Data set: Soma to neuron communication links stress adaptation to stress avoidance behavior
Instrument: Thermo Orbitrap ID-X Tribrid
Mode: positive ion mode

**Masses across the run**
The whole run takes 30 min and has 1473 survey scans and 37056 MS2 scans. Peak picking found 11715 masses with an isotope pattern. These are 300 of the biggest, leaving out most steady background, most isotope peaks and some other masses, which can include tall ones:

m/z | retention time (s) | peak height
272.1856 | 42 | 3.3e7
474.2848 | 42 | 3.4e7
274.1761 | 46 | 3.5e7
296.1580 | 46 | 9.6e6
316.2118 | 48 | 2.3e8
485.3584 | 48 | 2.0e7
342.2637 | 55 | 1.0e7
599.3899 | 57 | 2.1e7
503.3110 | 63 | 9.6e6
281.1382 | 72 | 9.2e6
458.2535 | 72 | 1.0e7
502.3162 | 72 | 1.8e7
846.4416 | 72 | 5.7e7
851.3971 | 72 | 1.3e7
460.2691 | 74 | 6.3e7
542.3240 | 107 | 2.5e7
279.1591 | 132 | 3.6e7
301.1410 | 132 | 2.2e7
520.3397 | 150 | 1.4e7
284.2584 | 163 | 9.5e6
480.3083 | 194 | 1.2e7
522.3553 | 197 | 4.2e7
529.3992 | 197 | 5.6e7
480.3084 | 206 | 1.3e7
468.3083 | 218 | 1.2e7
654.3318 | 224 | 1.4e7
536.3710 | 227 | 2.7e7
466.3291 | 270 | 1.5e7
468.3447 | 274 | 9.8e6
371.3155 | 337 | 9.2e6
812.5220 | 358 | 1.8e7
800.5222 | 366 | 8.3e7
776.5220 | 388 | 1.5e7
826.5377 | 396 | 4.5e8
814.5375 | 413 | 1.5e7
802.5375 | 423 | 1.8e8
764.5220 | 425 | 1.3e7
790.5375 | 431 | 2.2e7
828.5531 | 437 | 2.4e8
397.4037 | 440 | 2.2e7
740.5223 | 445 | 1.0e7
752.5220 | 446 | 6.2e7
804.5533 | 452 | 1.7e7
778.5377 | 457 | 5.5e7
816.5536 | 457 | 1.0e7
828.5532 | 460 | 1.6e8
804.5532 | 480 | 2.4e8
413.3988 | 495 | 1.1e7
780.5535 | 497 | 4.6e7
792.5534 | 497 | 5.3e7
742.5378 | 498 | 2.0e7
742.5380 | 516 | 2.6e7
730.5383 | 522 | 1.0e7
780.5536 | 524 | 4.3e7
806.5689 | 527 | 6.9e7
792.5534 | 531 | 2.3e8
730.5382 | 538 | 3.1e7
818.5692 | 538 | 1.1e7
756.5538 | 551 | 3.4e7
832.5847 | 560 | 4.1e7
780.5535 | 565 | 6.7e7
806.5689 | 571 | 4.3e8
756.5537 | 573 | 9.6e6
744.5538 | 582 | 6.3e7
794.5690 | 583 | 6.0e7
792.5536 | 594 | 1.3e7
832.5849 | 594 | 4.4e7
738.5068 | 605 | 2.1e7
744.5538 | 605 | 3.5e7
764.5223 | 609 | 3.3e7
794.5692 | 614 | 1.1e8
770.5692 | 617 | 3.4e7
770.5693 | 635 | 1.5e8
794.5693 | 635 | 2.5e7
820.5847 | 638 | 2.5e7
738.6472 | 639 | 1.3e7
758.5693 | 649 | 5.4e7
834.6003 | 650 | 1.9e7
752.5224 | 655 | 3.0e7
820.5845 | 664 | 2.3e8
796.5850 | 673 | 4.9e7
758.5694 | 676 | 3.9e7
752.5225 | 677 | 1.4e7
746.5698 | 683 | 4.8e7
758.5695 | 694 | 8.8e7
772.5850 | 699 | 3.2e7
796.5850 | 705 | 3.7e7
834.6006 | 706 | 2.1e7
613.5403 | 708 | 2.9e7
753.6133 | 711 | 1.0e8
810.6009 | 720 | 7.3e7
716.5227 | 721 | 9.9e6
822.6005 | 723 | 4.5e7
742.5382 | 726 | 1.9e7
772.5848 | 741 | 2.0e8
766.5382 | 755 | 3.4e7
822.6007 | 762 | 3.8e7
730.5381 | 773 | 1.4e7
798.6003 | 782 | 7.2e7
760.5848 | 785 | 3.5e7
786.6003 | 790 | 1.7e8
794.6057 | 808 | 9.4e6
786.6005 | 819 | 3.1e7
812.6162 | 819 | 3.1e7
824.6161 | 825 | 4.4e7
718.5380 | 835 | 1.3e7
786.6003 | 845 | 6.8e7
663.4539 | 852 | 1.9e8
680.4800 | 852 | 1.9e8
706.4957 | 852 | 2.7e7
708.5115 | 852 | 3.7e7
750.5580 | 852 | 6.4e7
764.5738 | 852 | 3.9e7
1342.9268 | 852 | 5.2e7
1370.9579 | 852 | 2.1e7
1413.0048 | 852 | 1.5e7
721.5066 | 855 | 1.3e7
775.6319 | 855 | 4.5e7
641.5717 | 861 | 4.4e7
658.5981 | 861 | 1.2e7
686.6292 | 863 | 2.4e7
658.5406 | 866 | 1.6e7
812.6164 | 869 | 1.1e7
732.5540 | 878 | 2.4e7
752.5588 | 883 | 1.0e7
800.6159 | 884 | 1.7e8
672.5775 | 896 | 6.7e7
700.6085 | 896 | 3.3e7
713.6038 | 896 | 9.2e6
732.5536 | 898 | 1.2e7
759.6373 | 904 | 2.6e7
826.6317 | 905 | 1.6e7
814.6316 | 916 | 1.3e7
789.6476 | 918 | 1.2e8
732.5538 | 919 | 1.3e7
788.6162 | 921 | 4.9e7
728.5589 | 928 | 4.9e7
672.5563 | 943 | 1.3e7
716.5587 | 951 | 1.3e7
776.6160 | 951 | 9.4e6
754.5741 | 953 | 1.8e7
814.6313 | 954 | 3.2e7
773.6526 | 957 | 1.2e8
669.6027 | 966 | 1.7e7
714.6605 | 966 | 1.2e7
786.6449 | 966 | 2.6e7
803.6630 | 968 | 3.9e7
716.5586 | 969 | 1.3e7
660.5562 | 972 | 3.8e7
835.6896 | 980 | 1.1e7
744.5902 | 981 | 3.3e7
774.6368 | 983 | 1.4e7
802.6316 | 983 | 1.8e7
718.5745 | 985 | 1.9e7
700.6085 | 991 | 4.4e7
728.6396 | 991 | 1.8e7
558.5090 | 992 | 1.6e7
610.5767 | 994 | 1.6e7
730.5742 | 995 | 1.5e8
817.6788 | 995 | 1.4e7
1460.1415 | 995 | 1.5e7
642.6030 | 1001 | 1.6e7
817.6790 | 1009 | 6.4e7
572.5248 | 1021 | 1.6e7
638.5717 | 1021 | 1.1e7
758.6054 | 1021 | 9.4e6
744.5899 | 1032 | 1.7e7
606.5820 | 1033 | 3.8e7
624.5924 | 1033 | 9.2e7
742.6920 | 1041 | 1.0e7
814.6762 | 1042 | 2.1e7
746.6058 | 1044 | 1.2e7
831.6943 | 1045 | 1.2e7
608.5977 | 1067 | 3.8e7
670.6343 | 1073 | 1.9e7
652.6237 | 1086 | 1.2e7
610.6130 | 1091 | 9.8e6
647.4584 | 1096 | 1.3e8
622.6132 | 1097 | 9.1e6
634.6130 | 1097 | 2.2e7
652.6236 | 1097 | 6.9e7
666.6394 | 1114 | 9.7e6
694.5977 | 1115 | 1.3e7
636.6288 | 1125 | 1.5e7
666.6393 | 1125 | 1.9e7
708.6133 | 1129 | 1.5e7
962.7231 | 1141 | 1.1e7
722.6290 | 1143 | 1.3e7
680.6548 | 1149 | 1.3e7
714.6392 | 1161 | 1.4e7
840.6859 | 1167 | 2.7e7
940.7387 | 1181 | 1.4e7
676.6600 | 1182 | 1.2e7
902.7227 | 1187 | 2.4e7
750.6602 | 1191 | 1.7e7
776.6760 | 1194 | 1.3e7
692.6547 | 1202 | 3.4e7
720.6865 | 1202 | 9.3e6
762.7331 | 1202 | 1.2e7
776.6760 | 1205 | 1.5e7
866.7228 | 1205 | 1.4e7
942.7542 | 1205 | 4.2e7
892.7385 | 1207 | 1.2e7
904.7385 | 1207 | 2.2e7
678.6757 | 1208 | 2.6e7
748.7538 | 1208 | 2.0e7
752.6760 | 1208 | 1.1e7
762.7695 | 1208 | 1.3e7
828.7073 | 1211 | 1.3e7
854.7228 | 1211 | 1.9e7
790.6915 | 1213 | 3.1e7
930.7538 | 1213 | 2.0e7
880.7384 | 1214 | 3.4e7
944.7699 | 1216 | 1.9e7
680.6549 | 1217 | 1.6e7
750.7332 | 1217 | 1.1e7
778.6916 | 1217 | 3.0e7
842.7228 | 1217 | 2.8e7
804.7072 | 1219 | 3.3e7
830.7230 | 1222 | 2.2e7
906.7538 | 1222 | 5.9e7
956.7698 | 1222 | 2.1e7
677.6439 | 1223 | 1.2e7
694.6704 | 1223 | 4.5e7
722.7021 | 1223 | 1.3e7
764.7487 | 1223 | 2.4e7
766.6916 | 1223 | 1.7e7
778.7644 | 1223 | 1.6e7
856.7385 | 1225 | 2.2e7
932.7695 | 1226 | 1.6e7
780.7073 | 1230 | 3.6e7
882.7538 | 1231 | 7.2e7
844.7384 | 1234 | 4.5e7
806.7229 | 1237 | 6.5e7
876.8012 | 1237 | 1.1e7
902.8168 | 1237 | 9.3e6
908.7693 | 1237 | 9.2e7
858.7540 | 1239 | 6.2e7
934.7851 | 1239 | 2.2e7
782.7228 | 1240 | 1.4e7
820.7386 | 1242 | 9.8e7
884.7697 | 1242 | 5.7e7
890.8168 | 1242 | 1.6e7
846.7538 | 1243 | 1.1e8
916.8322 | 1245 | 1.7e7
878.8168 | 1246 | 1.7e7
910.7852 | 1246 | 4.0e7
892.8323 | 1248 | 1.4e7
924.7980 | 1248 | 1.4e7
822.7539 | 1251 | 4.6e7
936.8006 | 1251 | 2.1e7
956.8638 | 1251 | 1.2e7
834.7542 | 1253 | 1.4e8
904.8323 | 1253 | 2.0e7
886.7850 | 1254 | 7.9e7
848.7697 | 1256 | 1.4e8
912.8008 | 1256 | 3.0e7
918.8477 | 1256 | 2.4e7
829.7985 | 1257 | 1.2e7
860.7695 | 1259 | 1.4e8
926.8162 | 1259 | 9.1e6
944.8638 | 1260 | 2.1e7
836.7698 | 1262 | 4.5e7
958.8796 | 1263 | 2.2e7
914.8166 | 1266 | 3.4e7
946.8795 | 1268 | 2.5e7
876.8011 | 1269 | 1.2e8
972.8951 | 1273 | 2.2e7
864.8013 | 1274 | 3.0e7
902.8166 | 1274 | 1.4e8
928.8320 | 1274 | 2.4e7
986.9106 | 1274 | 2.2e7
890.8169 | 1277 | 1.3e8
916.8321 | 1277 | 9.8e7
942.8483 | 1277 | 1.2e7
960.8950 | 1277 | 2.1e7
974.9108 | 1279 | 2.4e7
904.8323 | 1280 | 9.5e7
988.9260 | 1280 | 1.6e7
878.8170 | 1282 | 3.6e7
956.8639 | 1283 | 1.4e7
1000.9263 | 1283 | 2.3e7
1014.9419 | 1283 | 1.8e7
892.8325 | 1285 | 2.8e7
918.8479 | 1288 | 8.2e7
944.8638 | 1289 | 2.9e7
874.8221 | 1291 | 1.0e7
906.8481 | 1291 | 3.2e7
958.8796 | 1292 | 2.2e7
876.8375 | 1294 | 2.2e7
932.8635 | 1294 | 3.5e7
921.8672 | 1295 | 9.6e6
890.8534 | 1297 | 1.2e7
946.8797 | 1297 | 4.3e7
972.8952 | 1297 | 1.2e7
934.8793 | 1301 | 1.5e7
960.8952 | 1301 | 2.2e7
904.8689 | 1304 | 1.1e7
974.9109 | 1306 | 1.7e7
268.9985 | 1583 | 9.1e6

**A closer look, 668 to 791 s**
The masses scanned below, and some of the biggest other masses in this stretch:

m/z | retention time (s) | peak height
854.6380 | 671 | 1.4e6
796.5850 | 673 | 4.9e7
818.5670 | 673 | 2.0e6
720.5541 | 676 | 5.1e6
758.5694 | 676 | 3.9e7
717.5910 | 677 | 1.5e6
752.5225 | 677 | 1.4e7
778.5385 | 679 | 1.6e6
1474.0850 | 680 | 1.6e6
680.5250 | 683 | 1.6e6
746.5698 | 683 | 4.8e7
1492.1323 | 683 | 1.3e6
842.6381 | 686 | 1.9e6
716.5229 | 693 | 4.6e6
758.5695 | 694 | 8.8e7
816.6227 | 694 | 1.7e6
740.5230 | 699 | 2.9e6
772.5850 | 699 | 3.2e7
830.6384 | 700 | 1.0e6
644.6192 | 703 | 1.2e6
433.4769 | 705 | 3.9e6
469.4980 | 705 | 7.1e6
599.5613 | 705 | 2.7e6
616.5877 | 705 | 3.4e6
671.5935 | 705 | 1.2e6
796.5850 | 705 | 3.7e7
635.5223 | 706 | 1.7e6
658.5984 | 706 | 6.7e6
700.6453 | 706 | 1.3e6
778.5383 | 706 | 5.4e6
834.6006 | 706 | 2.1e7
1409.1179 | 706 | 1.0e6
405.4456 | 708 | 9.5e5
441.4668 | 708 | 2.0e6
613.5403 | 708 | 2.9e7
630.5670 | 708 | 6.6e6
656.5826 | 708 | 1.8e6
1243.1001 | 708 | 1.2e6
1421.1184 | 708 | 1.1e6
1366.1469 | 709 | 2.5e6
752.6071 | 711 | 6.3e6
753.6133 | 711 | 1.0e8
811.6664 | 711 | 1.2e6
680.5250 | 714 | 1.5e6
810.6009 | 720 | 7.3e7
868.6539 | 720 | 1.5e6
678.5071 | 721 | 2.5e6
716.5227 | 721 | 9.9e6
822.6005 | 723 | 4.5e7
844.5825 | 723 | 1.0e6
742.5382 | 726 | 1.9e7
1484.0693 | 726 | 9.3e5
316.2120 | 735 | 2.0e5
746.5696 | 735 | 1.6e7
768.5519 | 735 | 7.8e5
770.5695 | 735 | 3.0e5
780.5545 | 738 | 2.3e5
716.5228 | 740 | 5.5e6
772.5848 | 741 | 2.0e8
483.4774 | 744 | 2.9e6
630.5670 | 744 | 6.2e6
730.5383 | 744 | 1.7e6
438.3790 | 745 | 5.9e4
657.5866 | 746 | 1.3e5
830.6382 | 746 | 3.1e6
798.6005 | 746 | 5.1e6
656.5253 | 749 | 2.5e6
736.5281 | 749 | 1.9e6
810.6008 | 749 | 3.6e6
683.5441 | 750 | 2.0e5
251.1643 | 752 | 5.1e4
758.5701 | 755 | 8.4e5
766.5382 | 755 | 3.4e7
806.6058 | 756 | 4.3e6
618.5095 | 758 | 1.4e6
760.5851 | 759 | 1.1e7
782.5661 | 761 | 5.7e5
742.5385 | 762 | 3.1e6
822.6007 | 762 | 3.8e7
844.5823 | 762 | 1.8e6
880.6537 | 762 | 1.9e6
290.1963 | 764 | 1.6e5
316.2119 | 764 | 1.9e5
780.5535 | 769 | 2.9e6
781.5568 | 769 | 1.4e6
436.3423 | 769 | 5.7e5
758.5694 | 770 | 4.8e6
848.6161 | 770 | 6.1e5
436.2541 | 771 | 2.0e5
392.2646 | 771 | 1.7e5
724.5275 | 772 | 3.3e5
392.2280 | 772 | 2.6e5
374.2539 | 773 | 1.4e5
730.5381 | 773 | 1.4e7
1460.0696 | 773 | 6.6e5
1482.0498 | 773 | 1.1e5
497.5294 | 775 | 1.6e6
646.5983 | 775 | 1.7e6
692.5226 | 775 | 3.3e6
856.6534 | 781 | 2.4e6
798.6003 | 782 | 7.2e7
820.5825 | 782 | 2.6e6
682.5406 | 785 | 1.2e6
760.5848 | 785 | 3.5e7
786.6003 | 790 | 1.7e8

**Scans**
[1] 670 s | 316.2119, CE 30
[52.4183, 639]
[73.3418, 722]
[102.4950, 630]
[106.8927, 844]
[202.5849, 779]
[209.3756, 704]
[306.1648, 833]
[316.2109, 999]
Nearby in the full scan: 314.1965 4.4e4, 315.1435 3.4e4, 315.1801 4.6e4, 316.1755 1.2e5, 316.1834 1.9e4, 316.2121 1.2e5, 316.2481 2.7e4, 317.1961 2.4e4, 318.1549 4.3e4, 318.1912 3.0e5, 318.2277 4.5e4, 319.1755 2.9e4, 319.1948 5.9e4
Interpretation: The ion is C16H30NO5+. A better scan would help confirm this. Some main peaks are unassigned, so the spectrum may be mixed. The spectrum may be mixed.

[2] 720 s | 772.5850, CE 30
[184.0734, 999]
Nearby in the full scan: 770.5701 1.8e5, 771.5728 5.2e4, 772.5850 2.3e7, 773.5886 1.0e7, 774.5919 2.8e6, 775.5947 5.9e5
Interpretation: Ion C43H83NO8P+, likely [M+H]+ of C43H82NO8P; structure open.
Annotated peaks: 184.0734 C5H15NO4P+

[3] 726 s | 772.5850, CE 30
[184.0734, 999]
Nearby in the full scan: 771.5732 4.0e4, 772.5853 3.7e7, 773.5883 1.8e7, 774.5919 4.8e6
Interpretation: Ion C43H83NO8P+, likely [M+H]+ of C43H82NO8P; structure open.
Annotated peaks: 184.0734 C5H15NO4P+

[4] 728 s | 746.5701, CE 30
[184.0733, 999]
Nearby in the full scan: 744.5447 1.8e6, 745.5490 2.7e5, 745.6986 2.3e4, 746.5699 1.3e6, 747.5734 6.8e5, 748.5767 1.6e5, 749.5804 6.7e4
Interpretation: Ion C41H81NO8P+, likely [M+H]+ of C41H80NO8P; structure open. Class: Glycerophospholipids.
Annotated peaks: 184.0733 C5H15NO4P+

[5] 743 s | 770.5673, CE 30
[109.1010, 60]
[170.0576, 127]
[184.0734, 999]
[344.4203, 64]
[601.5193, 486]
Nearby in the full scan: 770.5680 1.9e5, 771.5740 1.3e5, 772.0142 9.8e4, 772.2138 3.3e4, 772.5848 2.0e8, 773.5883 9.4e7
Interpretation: The ion is C43H81NO8P+.
Annotated peaks: 109.1010 C8H13+; 170.0576 C4H13NO4P+; 184.0734 C5H15NO4P+; 601.5193 C39H69O4+

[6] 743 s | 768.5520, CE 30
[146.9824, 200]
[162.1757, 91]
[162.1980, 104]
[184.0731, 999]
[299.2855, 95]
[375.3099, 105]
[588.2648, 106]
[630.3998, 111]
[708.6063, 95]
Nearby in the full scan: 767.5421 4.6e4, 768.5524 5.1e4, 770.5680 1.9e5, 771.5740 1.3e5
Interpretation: The ion is C41H80NNaO8P+. Class: Glycerophospholipids. This ion alone may not settle the call.
Annotated peaks: 146.9824 C2H5NaO4P+; 375.3099 C21H43O5+

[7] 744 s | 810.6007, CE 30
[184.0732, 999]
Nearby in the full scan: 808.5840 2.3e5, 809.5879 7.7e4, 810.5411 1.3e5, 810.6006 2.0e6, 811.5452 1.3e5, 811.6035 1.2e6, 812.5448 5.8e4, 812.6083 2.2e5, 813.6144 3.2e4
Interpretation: PC 38:4, C46H84NO8P, [M+H]+; phosphatidylcholine by its class-specific fragments. Sum composition; the individual chains are not resolved.
Annotated peaks: 184.0732 C5H15NO4P+

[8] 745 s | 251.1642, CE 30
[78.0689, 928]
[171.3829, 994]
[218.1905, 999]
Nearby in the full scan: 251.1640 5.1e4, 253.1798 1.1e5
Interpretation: Ion formula probably C15H23O3+. A better scan would help confirm this. Some main peaks are unassigned, so the spectrum may be mixed.

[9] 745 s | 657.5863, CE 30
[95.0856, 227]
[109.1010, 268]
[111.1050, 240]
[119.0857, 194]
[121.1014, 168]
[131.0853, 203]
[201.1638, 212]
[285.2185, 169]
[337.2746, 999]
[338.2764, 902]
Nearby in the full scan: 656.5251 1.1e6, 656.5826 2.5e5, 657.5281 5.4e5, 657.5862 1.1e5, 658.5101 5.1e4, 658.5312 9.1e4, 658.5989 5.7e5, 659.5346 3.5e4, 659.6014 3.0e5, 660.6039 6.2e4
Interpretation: Small ions: 131.0853 C10H11+, 121.1014 C9H13+, 119.0857 C9H11+, 109.1010 C8H13+, 95.0856 C7H11+. The spectrum may be mixed.

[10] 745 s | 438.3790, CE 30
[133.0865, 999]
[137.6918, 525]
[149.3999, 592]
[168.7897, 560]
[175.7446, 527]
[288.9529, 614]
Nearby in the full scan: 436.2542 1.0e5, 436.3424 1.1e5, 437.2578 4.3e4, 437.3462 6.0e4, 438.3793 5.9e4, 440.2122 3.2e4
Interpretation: Ion formula probably C23H52NO6+. A better scan would help confirm this. Some main peaks are unassigned, so the spectrum may be mixed.

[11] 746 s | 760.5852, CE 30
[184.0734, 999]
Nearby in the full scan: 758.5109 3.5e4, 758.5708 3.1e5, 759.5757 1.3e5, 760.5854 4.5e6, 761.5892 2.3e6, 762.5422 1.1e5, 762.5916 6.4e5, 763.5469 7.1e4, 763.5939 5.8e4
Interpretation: Ion C42H83NO8P+, likely [M+H]+ of C42H82NO8P; structure open.
Annotated peaks: 184.0734 C5H15NO4P+

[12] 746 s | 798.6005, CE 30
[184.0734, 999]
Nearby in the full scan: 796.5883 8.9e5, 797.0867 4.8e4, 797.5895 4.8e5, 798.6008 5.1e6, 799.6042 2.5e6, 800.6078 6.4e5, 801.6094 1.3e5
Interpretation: Ion formula probably C45H85NO8P+.
Annotated peaks: 184.0734 C5H15NO4P+

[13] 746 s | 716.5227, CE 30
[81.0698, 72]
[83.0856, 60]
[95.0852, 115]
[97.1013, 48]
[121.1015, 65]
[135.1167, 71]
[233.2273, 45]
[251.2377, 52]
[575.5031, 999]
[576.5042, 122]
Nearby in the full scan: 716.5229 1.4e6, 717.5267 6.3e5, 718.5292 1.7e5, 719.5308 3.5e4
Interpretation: [M+H]+ of PE 34:2, C39H74NO8P (rule-based lipid annotation).
Annotated peaks: 81.0698 C6H9+; 83.0856 C6H11+; 95.0852 C7H11+; 97.1013 C7H13+; 121.1015 C9H13+; 135.1167 C10H15+; 575.5031 C37H67O4+

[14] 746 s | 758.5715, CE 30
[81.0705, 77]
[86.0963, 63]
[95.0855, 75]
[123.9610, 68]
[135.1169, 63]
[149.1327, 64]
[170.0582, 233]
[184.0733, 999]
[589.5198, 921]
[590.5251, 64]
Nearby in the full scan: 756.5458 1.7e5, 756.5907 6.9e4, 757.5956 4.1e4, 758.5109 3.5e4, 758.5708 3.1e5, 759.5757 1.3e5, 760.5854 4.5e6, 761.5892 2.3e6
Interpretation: Lipid: PC 34:2 (C42H80NO8P, [M+H]+). Sum composition; the individual chains are not resolved.
Annotated peaks: 81.0705 C6H9+; 86.0963 C5H12N+; 95.0855 C7H11+; 135.1169 C10H15+; 149.1327 C11H17+; 170.0582 C4H13NO4P+; 184.0733 C5H15NO4P+; 589.5198 C38H69O4+

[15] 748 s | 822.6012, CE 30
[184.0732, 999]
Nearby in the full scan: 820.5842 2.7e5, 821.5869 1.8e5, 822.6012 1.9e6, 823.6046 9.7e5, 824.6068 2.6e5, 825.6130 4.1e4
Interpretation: Ion formula probably C47H85NO8P+.
Annotated peaks: 184.0732 C5H15NO4P+

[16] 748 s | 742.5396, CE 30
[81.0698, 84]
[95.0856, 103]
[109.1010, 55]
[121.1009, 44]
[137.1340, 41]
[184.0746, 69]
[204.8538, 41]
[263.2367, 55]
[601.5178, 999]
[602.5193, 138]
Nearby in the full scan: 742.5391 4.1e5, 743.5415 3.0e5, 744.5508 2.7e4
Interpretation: The ion is C41H77NO8P+.
Annotated peaks: 81.0698 C6H9+; 95.0856 C7H11+; 109.1010 C8H13+; 121.1009 C9H13+; 263.2367 C18H31O+; 601.5178 C39H69O4+

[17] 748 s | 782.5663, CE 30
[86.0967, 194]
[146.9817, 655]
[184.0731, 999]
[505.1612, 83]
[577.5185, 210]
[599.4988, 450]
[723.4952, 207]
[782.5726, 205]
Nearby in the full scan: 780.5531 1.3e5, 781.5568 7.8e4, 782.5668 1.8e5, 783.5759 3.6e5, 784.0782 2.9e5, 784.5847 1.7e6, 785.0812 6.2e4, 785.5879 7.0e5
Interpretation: PC 34:1, C42H82NO8P, [M+Na]+ (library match). Only the total of carbons and double bonds is known.
Annotated peaks: 86.0967 C5H12N+; 146.9817 C2H5NaO4P+; 599.4988 C37H68NaO4+; 782.5726 precursor

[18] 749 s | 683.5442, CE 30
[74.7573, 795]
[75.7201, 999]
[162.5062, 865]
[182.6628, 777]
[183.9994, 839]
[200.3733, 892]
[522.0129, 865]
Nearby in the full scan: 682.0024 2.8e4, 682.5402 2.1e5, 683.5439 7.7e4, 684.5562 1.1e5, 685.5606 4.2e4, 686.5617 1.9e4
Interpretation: Ion formula probably C43H72NO5+. The selected precursor is its M+1 isotope peak.

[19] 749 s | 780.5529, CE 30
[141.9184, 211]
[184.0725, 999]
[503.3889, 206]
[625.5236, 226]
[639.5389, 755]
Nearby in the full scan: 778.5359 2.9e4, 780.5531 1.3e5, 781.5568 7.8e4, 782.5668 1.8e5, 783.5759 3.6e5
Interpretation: The ion is C44H79NO8P+.
Annotated peaks: 184.0725 C5H15NO4P+

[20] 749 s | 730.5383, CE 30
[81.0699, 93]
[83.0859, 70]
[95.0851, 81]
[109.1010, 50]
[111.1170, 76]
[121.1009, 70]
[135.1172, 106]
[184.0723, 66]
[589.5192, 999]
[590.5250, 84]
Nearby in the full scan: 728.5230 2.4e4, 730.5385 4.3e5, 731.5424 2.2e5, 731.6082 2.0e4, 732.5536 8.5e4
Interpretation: The ion is C40H77NO8P+.
Annotated peaks: 81.0699 C6H9+; 83.0859 C6H11+; 95.0851 C7H11+; 109.1010 C8H13+; 111.1170 C8H15+; 121.1009 C9H13+; 135.1172 C10H15+; 184.0723 C5H15NO4P+; 589.5192 C38H69O4+

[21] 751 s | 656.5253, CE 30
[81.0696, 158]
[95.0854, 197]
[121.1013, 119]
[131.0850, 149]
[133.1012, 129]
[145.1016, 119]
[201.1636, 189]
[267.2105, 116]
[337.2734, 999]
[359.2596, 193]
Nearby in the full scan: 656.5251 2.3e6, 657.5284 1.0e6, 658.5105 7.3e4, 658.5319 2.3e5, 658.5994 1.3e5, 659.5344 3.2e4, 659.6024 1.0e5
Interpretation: Tentative: DG 18:2_20:5 (C41H66O5, [M+NH4]+). Chain lengths come from the fragments; sn-positions and double-bond positions are open.
Annotated peaks: 81.0696 C6H9+; 95.0854 C7H11+; 121.1013 C9H13+; 131.0850 C10H11+; 133.1012 C10H13+; 145.1016 C11H13+; 201.1636 C15H21+; 337.2734 C21H37O3+; 359.2596 C26H33N+•

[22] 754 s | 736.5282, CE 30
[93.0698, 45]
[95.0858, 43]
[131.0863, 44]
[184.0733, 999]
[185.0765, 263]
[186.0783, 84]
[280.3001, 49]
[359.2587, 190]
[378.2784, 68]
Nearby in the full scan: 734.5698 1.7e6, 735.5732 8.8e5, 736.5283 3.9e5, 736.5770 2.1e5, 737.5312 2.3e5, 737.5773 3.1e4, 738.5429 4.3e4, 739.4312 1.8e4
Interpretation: ether phosphatidylcholine; PC O-34:6; C42H74NO7P; [M+H]+. Sum composition; the individual chains are not resolved.
Annotated peaks: 93.0698 C7H9+; 95.0858 C7H11+; 131.0863 C10H11+; 184.0733 C5H15NO4P+; 280.3001 C19H38N+; 378.2784 C26H36NO+

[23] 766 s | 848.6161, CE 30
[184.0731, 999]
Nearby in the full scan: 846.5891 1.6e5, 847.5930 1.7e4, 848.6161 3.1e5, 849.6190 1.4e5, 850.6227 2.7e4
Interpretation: The ion is C49H87NO8P+.
Annotated peaks: 184.0731 C5H15NO4P+

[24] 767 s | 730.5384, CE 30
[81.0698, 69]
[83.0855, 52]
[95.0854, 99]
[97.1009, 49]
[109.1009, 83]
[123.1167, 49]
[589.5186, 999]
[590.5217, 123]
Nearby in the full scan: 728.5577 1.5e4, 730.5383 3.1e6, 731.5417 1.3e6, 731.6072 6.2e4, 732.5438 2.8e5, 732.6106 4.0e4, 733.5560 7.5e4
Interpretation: Lipid: PE 35:2 (C40H76NO8P, [M+H]+). Sum composition; the individual chains are not resolved.
Annotated peaks: 81.0698 C6H9+; 83.0855 C6H11+; 95.0854 C7H11+; 97.1009 C7H13+; 109.1009 C8H13+; 123.1167 C9H15+; 589.5186 C38H69O4+

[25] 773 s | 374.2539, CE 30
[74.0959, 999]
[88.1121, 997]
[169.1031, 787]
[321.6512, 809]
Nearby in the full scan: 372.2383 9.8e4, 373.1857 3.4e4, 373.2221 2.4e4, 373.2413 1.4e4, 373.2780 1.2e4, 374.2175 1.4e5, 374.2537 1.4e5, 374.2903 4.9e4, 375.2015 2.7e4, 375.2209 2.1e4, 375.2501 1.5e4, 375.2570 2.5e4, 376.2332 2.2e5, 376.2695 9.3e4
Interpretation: Ion formula probably C19H36NO6+. A better scan would help confirm this. The spectrum may be mixed.
Annotated peaks: 74.0959 C4H12N+; 88.1121 C5H14N+

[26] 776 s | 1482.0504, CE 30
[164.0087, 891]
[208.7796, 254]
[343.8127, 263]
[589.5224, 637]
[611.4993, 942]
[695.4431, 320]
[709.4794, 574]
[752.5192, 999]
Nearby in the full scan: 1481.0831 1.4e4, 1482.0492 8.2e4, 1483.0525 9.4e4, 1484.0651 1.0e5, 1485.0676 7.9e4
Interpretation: Comes out with scan 24, and together they fit one molecule, C40H76NO8P, as [M+H]+ there and [2M+Na]+ here. That would make the ion C80H152N2NaO16P2+.

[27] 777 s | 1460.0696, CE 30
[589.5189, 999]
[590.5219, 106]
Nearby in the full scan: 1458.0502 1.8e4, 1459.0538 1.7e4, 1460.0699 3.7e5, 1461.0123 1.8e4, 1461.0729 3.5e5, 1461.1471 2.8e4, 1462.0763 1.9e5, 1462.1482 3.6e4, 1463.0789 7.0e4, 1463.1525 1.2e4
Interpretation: Elutes with scan 24, and together they fit one molecule, C40H76NO8P, as [M+H]+ there and [2M+H]+ here. So this ion is probably C80H153N2O16P2+.

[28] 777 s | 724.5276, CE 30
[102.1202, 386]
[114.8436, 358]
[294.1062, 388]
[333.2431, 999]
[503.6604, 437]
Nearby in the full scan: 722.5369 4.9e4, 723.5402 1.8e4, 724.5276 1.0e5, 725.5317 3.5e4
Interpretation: Ion formula probably C41H75NO7P+.

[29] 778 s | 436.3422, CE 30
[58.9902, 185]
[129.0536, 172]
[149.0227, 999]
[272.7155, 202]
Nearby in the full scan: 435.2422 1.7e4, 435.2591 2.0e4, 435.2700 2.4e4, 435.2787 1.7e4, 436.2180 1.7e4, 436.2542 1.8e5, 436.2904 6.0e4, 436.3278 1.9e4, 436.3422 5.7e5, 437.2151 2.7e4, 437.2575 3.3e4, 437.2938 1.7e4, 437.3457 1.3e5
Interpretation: Ion formula probably C26H46NO4+.
Annotated peaks: 129.0536 C6H9O3+; 149.0227 C8H5O3+

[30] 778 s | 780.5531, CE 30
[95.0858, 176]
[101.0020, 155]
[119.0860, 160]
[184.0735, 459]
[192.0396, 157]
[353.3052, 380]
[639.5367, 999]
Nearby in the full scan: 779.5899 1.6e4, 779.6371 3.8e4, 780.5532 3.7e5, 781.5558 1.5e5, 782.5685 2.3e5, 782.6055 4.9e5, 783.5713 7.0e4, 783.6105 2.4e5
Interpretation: The ion is C44H79NO8P+. Class: Glycerophospholipids.
Annotated peaks: 95.0858 C7H11+; 119.0860 C9H11+; 184.0735 C5H15NO4P+; 353.3052 C22H41O3+

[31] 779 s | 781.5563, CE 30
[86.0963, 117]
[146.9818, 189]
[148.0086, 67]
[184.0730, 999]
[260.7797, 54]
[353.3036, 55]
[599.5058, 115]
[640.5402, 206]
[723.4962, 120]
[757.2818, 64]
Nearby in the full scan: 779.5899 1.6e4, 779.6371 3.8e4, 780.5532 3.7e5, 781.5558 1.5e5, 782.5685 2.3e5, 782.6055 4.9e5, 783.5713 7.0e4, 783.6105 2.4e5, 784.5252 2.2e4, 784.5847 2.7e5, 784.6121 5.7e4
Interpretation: The ion is C44H79NO8P+. Class: Glycerophospholipids. The selected precursor is its M+1 isotope peak.

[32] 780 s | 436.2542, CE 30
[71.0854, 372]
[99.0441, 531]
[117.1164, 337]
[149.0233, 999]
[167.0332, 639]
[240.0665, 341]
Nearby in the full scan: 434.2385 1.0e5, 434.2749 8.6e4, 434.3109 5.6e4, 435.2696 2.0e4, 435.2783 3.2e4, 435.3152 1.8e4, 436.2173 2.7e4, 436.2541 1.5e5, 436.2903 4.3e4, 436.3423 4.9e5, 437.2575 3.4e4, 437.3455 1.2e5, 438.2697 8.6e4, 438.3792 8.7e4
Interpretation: Ion formula probably C20H38NO9+. This ion alone may not settle the call. The spectrum may be mixed.
Annotated peaks: 71.0854 C5H11+; 99.0441 C5H7O2+; 149.0233 C8H5O3+; 167.0332 C8H7O4+

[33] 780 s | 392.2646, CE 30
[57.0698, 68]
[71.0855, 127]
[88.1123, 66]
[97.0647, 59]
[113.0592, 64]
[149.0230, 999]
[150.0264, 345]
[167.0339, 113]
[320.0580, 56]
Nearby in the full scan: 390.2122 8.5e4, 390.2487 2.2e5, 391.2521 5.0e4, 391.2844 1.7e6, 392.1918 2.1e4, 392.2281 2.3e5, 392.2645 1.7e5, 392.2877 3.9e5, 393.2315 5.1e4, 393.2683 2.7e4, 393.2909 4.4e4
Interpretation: Ion formula probably C19H38NO7+. This ion alone may not settle the call. The spectrum may be mixed.
Annotated peaks: 57.0698 C4H9+; 71.0855 C5H11+; 88.1123 C5H14N+; 97.0647 C6H9O+; 113.0592 C6H9O2+; 149.0230 C8H5O3+; 167.0339 C8H7O4+

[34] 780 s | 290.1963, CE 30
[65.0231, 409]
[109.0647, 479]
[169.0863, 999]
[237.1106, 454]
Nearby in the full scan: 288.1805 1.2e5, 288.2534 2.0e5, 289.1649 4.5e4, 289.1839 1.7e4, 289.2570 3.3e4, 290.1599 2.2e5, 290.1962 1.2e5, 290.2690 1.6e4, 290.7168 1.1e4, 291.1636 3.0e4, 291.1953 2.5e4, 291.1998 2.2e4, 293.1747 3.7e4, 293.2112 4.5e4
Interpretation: Ion formula probably C14H28NO5+. A better scan would help confirm this. Some main peaks are unassigned, so the spectrum may be mixed. The spectrum may be mixed.

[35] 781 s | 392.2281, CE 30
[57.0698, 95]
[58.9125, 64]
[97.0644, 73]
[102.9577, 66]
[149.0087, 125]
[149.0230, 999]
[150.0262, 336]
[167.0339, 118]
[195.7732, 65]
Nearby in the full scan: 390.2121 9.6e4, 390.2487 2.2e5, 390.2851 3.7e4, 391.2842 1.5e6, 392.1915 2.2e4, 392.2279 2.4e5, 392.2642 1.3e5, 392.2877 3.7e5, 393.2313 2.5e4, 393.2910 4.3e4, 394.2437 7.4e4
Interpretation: Ion formula probably C18H34NO8+. The call may need more than this one scan. The spectrum may be mixed.
Annotated peaks: 57.0698 C4H9+; 97.0644 C6H9O+; 149.0087 C4H5O6+; 149.0230 C8H5O3+; 167.0339 C8H7O4+

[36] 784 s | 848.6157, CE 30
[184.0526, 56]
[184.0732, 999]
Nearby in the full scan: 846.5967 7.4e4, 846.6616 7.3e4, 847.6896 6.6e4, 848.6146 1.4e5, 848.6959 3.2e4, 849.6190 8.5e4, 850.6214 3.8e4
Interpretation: Ion formula probably C49H87NO8P+.
Annotated peaks: 184.0732 C5H15NO4P+

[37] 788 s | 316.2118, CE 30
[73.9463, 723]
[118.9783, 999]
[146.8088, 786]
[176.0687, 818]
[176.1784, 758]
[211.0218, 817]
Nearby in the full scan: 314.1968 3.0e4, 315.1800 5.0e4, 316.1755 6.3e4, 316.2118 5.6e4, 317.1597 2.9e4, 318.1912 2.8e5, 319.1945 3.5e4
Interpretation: Ion formula probably C16H30NO5+. A better scan would help confirm this. Some main peaks are unassigned, so the spectrum may be mixed. The spectrum may be mixed.

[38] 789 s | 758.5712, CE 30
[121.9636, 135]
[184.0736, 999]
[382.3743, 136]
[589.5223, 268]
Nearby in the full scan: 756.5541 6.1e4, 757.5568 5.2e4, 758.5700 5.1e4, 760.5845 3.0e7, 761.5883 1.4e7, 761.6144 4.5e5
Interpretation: Ion C42H81NO8P+, likely [M+H]+ of C42H80NO8P; structure open. A better scan would help confirm this.
Annotated peaks: 121.9636 CHNO4P+; 184.0736 C5H15NO4P+; 589.5223 C41H67NO+•

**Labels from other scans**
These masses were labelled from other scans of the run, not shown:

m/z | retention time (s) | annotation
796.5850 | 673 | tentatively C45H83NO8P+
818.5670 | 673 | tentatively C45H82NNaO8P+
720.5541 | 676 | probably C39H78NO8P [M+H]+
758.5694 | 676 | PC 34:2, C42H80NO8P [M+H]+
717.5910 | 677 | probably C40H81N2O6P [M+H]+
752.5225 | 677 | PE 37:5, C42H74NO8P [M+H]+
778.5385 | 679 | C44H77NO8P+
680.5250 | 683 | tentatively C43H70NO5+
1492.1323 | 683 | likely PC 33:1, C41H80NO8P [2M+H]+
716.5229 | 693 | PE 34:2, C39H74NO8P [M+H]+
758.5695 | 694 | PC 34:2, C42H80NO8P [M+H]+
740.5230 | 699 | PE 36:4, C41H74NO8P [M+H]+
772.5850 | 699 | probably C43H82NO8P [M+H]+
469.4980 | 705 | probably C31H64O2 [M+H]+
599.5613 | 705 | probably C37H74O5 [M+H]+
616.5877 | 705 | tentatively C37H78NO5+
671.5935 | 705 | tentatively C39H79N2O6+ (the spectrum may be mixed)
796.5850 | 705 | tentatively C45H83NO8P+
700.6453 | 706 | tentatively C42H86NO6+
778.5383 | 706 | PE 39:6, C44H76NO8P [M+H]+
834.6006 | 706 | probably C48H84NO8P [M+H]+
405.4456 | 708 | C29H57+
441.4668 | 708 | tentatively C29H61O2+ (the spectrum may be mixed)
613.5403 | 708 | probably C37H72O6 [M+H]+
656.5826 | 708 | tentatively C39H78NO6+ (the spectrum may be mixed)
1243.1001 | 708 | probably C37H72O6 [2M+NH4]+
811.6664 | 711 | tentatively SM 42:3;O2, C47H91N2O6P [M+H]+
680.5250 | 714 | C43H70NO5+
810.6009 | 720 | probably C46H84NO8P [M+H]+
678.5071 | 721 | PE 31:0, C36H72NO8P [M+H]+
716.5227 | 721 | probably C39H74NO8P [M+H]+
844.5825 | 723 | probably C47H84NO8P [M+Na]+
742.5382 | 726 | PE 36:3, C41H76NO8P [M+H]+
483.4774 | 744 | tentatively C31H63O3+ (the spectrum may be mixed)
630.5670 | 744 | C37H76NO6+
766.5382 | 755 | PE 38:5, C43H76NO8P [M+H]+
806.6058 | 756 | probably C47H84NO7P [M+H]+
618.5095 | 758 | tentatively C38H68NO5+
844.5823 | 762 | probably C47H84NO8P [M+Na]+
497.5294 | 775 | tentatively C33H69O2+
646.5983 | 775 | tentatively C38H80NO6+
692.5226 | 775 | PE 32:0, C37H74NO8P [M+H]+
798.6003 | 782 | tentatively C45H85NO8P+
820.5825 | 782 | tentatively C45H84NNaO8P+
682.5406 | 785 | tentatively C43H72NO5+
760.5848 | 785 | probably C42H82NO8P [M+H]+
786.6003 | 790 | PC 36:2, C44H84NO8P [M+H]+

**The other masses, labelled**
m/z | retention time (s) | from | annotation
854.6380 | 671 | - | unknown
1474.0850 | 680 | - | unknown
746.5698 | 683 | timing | probably [M+H]+ of the molecule that gives 1492.1323 (likely PC 33:1)
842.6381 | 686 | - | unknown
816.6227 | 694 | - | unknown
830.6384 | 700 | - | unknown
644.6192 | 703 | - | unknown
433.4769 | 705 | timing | probably [M+H-2H2O]+ of the molecule that gives 469.4980 (C31H64O2)
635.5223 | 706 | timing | probably [M+Na]+ of the molecule that gives 613.5403 (C37H72O6)
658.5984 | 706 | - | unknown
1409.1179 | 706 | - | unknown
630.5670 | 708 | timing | probably [M+NH4]+ of the molecule that gives 613.5403 (C37H72O6)
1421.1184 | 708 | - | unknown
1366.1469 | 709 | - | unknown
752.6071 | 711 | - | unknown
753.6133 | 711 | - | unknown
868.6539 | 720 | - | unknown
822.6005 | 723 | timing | probably [M+H]+ of the molecule that gives 844.5825 (C47H84NO8P)
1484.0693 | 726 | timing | probably [2M+H]+ of the molecule that gives 742.5382 (PE 36:3)
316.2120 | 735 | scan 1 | probably C16H30NO5+ (the spectrum may be mixed)
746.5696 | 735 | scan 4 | probably C41H80NO8P [M+H]+
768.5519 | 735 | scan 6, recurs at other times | probably C41H80NNaO8P+ (perhaps background, or a peak's tail)
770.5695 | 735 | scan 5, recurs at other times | C43H81NO8P+ (perhaps background, or a peak's tail)
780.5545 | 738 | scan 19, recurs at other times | C44H79NO8P+ (perhaps background, or a peak's tail)
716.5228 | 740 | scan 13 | PE 34:2, C39H74NO8P [M+H]+
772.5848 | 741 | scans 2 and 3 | probably C43H82NO8P [M+H]+
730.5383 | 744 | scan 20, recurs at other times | C40H77NO8P+ (perhaps background, or a peak's tail)
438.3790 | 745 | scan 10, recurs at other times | tentatively C23H52NO6+ (the spectrum may be mixed) (perhaps background, or a peak's tail)
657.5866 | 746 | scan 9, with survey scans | probably an isotope peak of 656.5829
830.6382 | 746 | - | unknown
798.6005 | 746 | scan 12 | tentatively C45H85NO8P+
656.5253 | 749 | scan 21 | tentatively DG 18:2_20:5 or an isomer, C41H66O5 [M+NH4]+
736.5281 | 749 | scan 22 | PC O-34:6, C42H74NO7P [M+H]+
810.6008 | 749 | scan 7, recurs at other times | PC 38:4, C46H84NO8P [M+H]+ (perhaps background, or a peak's tail)
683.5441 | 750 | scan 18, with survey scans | probably an isotope peak of 682.5405
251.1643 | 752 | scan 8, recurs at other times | tentatively C15H23O3+ (the spectrum may be mixed) (perhaps background, or a peak's tail)
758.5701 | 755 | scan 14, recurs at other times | PC 34:2, C42H80NO8P [M+H]+ (perhaps background, or a peak's tail)
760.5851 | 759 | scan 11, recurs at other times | probably C42H82NO8P [M+H]+ (perhaps background, or a peak's tail)
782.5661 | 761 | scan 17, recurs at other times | putatively PC 34:1, C42H82NO8P [M+Na]+ (perhaps background, or a peak's tail)
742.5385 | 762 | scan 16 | C41H77NO8P+
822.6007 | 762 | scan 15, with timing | probably [M+H]+ of the molecule that gives 844.5823 (C47H84NO8P)
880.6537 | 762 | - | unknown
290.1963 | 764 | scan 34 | tentatively C14H28NO5+ (the spectrum may be mixed)
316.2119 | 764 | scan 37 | tentatively C16H30NO5+ (the spectrum may be mixed)
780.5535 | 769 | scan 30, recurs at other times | C44H79NO8P+ (perhaps background, or a peak's tail)
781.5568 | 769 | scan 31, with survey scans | probably an isotope peak of 780.5535
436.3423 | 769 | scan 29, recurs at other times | tentatively C26H46NO4+ (perhaps background, or a peak's tail)
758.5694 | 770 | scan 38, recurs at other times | probably C42H80NO8P [M+H]+ (perhaps background, or a peak's tail)
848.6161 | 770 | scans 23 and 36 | C49H87NO8P+
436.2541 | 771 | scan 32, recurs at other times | tentatively C20H38NO9+ (the spectrum may be mixed) (perhaps background, or a peak's tail)
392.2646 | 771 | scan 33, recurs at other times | tentatively C19H38NO7+ (the spectrum may be mixed) (perhaps background, or a peak's tail)
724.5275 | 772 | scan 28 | tentatively C41H75NO7P+
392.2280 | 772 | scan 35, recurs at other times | tentatively C18H34NO8+ (the spectrum may be mixed) (perhaps background, or a peak's tail)
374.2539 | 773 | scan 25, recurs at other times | tentatively C19H36NO6+ (the spectrum may be mixed) (perhaps background, or a peak's tail)
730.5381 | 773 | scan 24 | PE 35:2, C40H76NO8P [M+H]+
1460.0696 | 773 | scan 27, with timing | probably [2M+H]+ of the molecule that gives 730.5381 (PE 35:2)
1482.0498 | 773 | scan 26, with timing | probably [2M+Na]+ of the molecule that gives 730.5381 (PE 35:2)
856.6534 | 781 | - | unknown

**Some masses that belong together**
- At 683 s, 2 masses probably come from one molecule, likely PC 33:1 (C41H80NO8P): 1492.1323 [2M+H]+ and 746.5698 [M+H]+.
- At 705 s, 2 masses probably come from one molecule, C31H64O2: 469.4980 [M+H]+ and 433.4769 [M+H-2H2O]+.
- At 708 s, 3 masses probably come from one molecule, C37H72O6: 613.5403 [M+H]+, 635.5223 [M+Na]+ and 630.5670 [M+NH4]+.
- At 723 s, 2 masses probably come from one molecule, C47H84NO8P: 844.5825 [M+Na]+ and 822.6005 [M+H]+.
- At 726 s, 2 masses probably come from one molecule, PE 36:3 (C41H76NO8P): 742.5382 [M+H]+ and 1484.0693 [2M+H]+.
- At 762 s, 2 masses probably come from one molecule, C47H84NO8P: 844.5823 [M+Na]+ and 822.6007 [M+H]+.
- At 773 s, 3 masses probably come from one molecule, PE 35:2 (C40H76NO8P): 730.5381 [M+H]+, 1460.0696 [2M+H]+ and 1482.0498 [2M+Na]+.